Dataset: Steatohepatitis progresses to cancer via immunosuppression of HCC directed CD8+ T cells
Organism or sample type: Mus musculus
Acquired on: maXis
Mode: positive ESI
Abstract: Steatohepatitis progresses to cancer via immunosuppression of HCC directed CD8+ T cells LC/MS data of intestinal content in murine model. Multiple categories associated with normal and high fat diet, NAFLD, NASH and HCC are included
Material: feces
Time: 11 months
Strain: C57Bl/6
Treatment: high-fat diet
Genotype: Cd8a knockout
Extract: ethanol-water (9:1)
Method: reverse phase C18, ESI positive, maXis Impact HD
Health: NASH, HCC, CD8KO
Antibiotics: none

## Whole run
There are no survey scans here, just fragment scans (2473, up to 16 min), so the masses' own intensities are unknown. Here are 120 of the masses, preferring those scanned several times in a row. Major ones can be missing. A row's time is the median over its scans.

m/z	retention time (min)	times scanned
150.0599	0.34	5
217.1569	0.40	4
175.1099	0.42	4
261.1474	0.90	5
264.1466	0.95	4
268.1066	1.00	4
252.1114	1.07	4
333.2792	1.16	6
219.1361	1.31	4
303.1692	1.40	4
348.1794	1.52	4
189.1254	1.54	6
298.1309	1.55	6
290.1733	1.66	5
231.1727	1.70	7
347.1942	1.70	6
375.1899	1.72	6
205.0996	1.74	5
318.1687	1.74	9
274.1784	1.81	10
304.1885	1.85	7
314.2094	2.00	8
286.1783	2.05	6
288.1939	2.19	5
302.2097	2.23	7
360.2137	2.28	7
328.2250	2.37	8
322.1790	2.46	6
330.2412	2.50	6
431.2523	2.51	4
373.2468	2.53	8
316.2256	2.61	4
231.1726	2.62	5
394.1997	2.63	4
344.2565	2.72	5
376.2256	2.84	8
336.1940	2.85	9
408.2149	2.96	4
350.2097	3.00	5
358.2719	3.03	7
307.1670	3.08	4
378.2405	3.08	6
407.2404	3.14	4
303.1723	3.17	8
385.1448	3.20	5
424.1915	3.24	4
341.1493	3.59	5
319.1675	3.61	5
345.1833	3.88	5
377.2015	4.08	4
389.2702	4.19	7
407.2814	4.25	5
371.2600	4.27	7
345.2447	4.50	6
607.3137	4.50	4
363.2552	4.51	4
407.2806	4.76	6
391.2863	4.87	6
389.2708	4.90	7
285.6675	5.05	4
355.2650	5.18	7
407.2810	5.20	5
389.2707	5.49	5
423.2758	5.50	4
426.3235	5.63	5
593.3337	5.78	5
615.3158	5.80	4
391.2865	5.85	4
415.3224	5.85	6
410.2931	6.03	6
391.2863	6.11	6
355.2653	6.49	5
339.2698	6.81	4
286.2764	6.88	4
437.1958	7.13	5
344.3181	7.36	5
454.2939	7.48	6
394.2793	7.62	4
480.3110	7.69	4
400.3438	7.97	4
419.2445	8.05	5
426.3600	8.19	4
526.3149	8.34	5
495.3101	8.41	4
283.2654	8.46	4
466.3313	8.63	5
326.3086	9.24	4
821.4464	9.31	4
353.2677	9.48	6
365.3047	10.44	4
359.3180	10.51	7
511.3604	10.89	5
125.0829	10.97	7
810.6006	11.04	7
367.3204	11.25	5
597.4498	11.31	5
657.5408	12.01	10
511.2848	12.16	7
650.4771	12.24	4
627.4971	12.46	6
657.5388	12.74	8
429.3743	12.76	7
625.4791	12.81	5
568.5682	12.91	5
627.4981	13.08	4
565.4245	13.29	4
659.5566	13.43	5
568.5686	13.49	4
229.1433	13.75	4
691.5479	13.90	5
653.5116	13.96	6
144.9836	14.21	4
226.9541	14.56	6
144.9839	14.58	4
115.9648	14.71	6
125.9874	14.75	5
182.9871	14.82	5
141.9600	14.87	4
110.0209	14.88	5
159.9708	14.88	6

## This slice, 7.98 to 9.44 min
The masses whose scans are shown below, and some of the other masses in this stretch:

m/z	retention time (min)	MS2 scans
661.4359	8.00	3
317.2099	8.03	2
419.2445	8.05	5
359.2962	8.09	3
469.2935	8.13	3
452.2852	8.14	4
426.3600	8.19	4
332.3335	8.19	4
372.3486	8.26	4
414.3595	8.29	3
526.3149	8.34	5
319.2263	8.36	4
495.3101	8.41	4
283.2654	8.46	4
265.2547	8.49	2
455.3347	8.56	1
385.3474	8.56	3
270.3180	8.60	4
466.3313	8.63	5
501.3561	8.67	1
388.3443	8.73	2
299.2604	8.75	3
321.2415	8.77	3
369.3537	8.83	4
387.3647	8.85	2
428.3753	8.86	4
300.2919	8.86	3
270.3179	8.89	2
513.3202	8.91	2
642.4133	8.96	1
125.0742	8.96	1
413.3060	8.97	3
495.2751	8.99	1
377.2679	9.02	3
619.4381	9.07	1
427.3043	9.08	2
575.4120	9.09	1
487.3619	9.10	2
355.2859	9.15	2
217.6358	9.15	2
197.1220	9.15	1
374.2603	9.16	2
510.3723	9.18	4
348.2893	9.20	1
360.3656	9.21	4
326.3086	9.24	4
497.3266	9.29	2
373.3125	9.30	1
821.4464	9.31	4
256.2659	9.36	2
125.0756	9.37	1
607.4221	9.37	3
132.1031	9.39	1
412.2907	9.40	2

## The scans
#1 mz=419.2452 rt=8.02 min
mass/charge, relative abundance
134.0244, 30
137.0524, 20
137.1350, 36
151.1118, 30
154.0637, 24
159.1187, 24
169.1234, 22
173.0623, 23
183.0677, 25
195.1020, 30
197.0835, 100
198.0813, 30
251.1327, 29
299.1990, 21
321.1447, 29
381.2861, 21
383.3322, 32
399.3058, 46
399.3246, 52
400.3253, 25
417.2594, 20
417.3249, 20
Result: Ion formula probably C24H35O6+. A better scan would help confirm this. Much of the strong signal is not assigned to this ion.

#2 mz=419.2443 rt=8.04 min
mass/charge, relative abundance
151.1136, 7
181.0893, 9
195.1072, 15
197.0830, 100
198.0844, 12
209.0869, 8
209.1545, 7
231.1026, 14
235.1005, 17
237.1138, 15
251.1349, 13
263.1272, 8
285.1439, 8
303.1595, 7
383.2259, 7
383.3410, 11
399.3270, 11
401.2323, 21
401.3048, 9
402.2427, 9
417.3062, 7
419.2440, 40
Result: Ion formula C24H35O6+; adduct and structure open. A better scan would help confirm this. Much of the strong signal is not assigned to this ion.

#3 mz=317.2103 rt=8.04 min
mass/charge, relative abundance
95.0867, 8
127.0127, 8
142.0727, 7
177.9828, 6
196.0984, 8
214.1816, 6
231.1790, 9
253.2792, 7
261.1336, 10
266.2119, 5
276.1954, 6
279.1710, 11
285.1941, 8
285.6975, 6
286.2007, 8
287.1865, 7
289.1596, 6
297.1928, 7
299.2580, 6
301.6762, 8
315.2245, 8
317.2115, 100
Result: Ion formula C18H30NaO3+; adduct and structure open. Another ion of the same compound would help confirm this.

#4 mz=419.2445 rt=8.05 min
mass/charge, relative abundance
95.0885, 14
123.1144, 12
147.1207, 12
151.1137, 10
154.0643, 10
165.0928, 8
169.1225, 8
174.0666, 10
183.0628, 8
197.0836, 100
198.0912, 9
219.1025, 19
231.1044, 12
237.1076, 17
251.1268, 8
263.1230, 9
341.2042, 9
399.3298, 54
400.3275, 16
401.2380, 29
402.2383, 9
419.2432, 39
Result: Ion formula probably C24H35O6+. A better scan would help confirm this. Much of the strong signal is not assigned to this ion.

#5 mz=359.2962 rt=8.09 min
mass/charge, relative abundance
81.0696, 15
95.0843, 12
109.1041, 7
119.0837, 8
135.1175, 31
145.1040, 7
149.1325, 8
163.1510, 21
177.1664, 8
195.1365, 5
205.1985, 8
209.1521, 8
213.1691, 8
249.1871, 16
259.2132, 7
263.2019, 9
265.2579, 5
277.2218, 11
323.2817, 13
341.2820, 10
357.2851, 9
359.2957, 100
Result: Ion formula probably C24H39O2+.

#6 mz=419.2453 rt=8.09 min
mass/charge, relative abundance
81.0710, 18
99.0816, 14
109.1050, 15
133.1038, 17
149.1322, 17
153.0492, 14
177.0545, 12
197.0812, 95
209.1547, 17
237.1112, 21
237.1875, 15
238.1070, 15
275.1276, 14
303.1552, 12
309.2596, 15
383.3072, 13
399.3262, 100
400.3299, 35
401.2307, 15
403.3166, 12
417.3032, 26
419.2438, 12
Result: Ion formula probably C24H35O6+. A better scan would help confirm this. Much of the strong signal is not assigned to this ion.

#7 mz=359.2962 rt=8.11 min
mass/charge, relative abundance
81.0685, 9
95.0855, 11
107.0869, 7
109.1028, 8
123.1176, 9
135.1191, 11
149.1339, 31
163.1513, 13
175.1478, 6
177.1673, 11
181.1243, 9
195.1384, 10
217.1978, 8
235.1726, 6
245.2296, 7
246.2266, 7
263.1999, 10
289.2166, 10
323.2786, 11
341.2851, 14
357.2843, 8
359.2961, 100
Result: Ion formula C24H39O2+; adduct and structure open.

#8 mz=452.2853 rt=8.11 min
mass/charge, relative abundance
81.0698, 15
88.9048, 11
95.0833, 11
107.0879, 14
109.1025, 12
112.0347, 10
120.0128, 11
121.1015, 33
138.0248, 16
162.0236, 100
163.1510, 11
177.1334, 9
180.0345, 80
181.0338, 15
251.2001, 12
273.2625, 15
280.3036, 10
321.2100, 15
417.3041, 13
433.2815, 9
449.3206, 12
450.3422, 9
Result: Ion C25H42NO4S+, likely [M+H]+ of C25H41NO4S; structure open. A better scan would help confirm this.
Chance of each structure for C25H41NO4S [M+H]+: CC(=O)NC(CS(=O)CC=C(C)CCC=C(C)CCC=C(C)CCC=C(C)C)C(=O)O, p=34%; something else, p=66%
Fragment ions: m/z 81.0698 C6H9+; m/z 109.1025 C8H13+; m/z 120.0128 C3H6NO2S+; m/z 121.1015 C9H13+; m/z 162.0236 C5H8NO3S+; m/z 251.2001 C16H27O2+; m/z 273.2625 C17H37S+; m/z 321.2100 C16H33O4S+

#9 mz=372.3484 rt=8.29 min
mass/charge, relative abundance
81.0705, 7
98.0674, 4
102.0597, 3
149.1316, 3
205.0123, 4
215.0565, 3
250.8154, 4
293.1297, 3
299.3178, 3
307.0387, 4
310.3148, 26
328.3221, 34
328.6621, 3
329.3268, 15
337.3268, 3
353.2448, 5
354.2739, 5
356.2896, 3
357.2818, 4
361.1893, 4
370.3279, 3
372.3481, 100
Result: Ion formula probably C22H46NO3+.

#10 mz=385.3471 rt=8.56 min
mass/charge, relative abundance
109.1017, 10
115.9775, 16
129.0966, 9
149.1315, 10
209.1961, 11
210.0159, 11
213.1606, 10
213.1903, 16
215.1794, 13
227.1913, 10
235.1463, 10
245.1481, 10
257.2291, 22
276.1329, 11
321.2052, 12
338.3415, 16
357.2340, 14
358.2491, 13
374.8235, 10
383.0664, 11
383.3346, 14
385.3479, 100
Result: Ion formula C27H45O+; adduct and structure open. A better scan would help confirm this.

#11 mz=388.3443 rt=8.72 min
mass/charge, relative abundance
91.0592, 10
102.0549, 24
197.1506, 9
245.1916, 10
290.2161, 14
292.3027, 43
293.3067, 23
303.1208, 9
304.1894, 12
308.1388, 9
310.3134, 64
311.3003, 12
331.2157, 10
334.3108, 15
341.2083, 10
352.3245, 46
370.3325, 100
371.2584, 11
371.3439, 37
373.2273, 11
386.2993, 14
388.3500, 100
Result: Mass differences fit H2O to 370.3325, 2 H2O to 352.3245, 3 H2O to 334.3108. Ranked ion formulas (unconfirmed): C22H46NO4+ 0.89. Top candidate: [M+H]+ of C22H45NO4. Assuming C22H46NO4+: fragment formulas: 370.3325 C22H44NO3+, 352.3245 C22H42NO2+, 334.3108 C22H40NO+, 310.3134 C20H40NO+, 292.3027 C20H38N+, 102.0549 C4H8NO2+. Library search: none.

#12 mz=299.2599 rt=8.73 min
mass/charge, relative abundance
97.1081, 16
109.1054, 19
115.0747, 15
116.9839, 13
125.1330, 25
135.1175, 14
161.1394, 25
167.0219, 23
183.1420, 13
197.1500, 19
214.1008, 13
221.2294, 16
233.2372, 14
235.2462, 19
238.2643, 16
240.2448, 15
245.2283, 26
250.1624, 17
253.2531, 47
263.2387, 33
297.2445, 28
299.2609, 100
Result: Ion formula probably C18H35O3+.

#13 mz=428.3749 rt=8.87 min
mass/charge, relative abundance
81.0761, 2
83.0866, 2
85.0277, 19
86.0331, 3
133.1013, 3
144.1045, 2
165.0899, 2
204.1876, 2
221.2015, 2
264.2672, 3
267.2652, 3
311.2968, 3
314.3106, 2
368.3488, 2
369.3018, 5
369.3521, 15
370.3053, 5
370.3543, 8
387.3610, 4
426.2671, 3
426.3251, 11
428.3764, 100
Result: Ion formula probably C25H50NO4+.

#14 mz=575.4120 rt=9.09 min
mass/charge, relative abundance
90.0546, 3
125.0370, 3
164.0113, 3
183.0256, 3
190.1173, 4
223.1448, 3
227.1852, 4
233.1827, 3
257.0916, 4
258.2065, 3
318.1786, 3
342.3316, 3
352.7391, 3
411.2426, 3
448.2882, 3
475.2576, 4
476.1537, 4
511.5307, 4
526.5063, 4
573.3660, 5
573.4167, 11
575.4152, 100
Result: Low-mass fragments fit 90.0546 C3H8NO2+. No confident formula. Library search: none.

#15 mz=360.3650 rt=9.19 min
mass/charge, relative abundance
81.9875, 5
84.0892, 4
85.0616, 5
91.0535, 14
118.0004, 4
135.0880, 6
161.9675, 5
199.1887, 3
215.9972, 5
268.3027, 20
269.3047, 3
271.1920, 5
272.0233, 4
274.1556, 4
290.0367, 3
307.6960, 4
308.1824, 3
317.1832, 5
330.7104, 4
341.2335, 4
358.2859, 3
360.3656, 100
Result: Ion formula probably C25H46N+.

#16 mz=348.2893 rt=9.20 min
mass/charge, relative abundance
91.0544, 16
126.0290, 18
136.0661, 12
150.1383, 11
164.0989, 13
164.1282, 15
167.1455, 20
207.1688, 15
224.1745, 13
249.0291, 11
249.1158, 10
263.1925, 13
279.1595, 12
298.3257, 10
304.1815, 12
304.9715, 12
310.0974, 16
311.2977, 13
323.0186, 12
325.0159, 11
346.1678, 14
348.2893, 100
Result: Ion formula C20H39NNaO2+; adduct and structure open. Another ion of the same compound would help confirm this. Much of the strong signal is not assigned to this ion.

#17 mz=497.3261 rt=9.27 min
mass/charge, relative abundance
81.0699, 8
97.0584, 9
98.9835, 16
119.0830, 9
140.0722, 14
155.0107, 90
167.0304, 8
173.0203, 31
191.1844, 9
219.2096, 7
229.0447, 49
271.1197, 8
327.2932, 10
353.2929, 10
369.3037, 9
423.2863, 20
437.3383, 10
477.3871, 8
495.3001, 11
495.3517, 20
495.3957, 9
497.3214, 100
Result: A weak lead: LPG O-18:1, C24H49O8P, [M+H]+. A better scan would help confirm this.
Fragment ions: m/z 81.0699 C6H9+; m/z 98.9835 H4O4P+; m/z 155.0107 C3H8O5P+; m/z 173.0203 C3H10O6P+; m/z 219.2096 C16H27+; m/z 229.0447 C6H14O7P+; m/z 369.3037 C22H41O4+; m/z 423.2863 C21H44O6P+ (loss of C3H6O2); m/z 497.3214 precursor

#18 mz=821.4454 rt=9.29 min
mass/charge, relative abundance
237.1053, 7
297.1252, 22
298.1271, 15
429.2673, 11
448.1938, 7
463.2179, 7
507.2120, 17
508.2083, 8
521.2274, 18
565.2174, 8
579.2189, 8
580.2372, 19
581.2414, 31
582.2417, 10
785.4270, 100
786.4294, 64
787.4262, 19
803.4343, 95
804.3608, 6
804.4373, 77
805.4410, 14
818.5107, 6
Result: Mass differences fit H2O to 803.4343, 2 H2O to 785.4270. No confident formula. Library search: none.

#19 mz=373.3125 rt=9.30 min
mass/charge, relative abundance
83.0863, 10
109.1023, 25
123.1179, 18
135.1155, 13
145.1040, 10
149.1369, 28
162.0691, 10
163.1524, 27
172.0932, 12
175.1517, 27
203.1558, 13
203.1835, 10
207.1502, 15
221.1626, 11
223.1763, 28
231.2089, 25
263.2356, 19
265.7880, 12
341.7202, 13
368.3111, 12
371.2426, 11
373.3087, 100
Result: Ion formula probably C25H41O2+. A better scan would help confirm this.

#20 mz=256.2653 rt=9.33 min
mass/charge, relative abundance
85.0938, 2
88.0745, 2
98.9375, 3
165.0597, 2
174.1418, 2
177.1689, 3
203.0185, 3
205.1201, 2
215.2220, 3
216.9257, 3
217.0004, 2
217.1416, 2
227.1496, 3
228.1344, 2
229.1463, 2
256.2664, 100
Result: Ion formula probably C16H34NO+. A better scan would help confirm this.

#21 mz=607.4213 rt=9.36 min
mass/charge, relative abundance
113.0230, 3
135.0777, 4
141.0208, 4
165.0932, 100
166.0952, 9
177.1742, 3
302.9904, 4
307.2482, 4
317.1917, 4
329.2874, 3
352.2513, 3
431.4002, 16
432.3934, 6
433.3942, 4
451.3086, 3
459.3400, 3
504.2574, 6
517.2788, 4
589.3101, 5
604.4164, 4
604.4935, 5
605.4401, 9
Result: Ion formula probably C35H59O8+. A better scan would help confirm this. Much of the strong signal is not assigned to this ion.

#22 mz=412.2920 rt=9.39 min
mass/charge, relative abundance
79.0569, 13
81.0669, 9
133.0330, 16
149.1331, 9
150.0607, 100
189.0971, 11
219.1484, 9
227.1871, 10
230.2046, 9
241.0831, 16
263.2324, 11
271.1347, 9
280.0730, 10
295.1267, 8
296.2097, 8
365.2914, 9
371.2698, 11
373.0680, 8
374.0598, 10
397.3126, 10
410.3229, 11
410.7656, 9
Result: Ion formula C23H42NO3S+; adduct and structure open. A better scan would help confirm this. Much of the strong signal is not assigned to this ion.

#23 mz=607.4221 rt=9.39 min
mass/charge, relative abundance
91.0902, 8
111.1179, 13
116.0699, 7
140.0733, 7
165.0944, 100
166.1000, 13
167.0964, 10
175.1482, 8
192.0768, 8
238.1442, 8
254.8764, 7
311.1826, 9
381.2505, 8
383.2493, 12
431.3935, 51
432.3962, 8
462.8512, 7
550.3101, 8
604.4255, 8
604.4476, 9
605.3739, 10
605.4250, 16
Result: Ion formula probably C35H59O8+. Much of the strong signal is not assigned to this ion.

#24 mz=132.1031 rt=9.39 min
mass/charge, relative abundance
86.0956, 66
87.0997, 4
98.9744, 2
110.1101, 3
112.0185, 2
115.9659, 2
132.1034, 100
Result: [M+H]+ of C6H13NO2; a weak lead is Leucine, CC(C)CC(N)C(=O)O or something close to it.
Fragment ions: m/z 86.0956 C5H12N+ (loss of CH2O2); m/z 132.1034 precursor

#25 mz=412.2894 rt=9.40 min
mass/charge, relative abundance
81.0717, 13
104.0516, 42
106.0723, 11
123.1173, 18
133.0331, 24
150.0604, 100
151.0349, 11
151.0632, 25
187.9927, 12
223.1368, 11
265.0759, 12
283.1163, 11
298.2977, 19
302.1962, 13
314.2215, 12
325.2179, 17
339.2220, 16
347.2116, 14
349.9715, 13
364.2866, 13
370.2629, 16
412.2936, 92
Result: Mass differences fit CH4S to 364.2866. Low-mass fragments fit 123.1173 C9H15+. No confident formula. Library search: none.

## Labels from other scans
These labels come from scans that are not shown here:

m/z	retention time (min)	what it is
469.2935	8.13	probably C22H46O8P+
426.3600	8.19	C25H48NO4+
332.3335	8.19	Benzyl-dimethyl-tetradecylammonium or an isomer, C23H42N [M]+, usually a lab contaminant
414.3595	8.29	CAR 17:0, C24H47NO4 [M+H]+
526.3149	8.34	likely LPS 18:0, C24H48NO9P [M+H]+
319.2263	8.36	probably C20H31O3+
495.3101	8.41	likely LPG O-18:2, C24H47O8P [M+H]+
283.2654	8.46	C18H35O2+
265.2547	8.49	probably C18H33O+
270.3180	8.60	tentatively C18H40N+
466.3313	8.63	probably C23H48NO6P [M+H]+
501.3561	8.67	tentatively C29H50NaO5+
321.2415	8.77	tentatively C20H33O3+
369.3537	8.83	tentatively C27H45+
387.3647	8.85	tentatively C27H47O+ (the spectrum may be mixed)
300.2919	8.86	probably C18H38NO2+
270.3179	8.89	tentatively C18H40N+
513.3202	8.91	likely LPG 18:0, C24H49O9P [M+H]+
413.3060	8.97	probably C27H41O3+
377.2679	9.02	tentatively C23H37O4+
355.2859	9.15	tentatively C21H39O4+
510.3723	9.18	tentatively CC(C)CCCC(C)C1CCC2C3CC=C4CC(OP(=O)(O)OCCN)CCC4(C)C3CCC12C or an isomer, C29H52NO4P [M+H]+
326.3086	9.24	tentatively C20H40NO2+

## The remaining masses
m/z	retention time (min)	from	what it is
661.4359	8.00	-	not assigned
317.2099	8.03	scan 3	probably C18H30NaO3+
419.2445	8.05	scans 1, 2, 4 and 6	tentatively C24H35O6+ (the spectrum may be mixed)
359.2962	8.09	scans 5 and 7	tentatively C24H39O2+
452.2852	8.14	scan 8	probably C25H41NO4S [M+H]+
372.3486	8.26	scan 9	tentatively C22H46NO3+
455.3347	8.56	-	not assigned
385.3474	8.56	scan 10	probably C27H45O+
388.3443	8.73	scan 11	not assigned
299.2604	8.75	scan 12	tentatively C18H35O3+
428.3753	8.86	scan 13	tentatively C25H50NO4+
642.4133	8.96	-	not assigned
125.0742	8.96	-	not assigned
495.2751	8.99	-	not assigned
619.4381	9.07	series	probably a PEG-type polymer or detergent, one of a series 44.026 Da apart in neutral mass
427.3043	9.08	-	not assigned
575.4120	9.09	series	probably a PEG-type polymer or detergent, one of a series 44.026 Da apart in neutral mass
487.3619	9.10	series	probably a PEG-type polymer or detergent, one of a series 44.026 Da apart in neutral mass
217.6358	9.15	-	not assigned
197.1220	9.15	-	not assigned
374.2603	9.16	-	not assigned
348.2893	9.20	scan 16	probably C20H39NNaO2+ (the spectrum may be mixed)
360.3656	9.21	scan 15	tentatively C25H46N+
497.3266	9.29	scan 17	tentatively LPG O-18:1, C24H49O8P [M+H]+
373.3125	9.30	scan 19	tentatively C25H41O2+
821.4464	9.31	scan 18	not assigned
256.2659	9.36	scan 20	tentatively C16H34NO+
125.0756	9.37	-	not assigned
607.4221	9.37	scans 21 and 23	tentatively C35H59O8+ (the spectrum may be mixed)
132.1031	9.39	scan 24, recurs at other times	tentatively Leucine or an isomer, C6H13NO2 [M+H]+ (perhaps background, or a peak's tail)
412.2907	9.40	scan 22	probably C23H42NO3S+ (the spectrum may be mixed)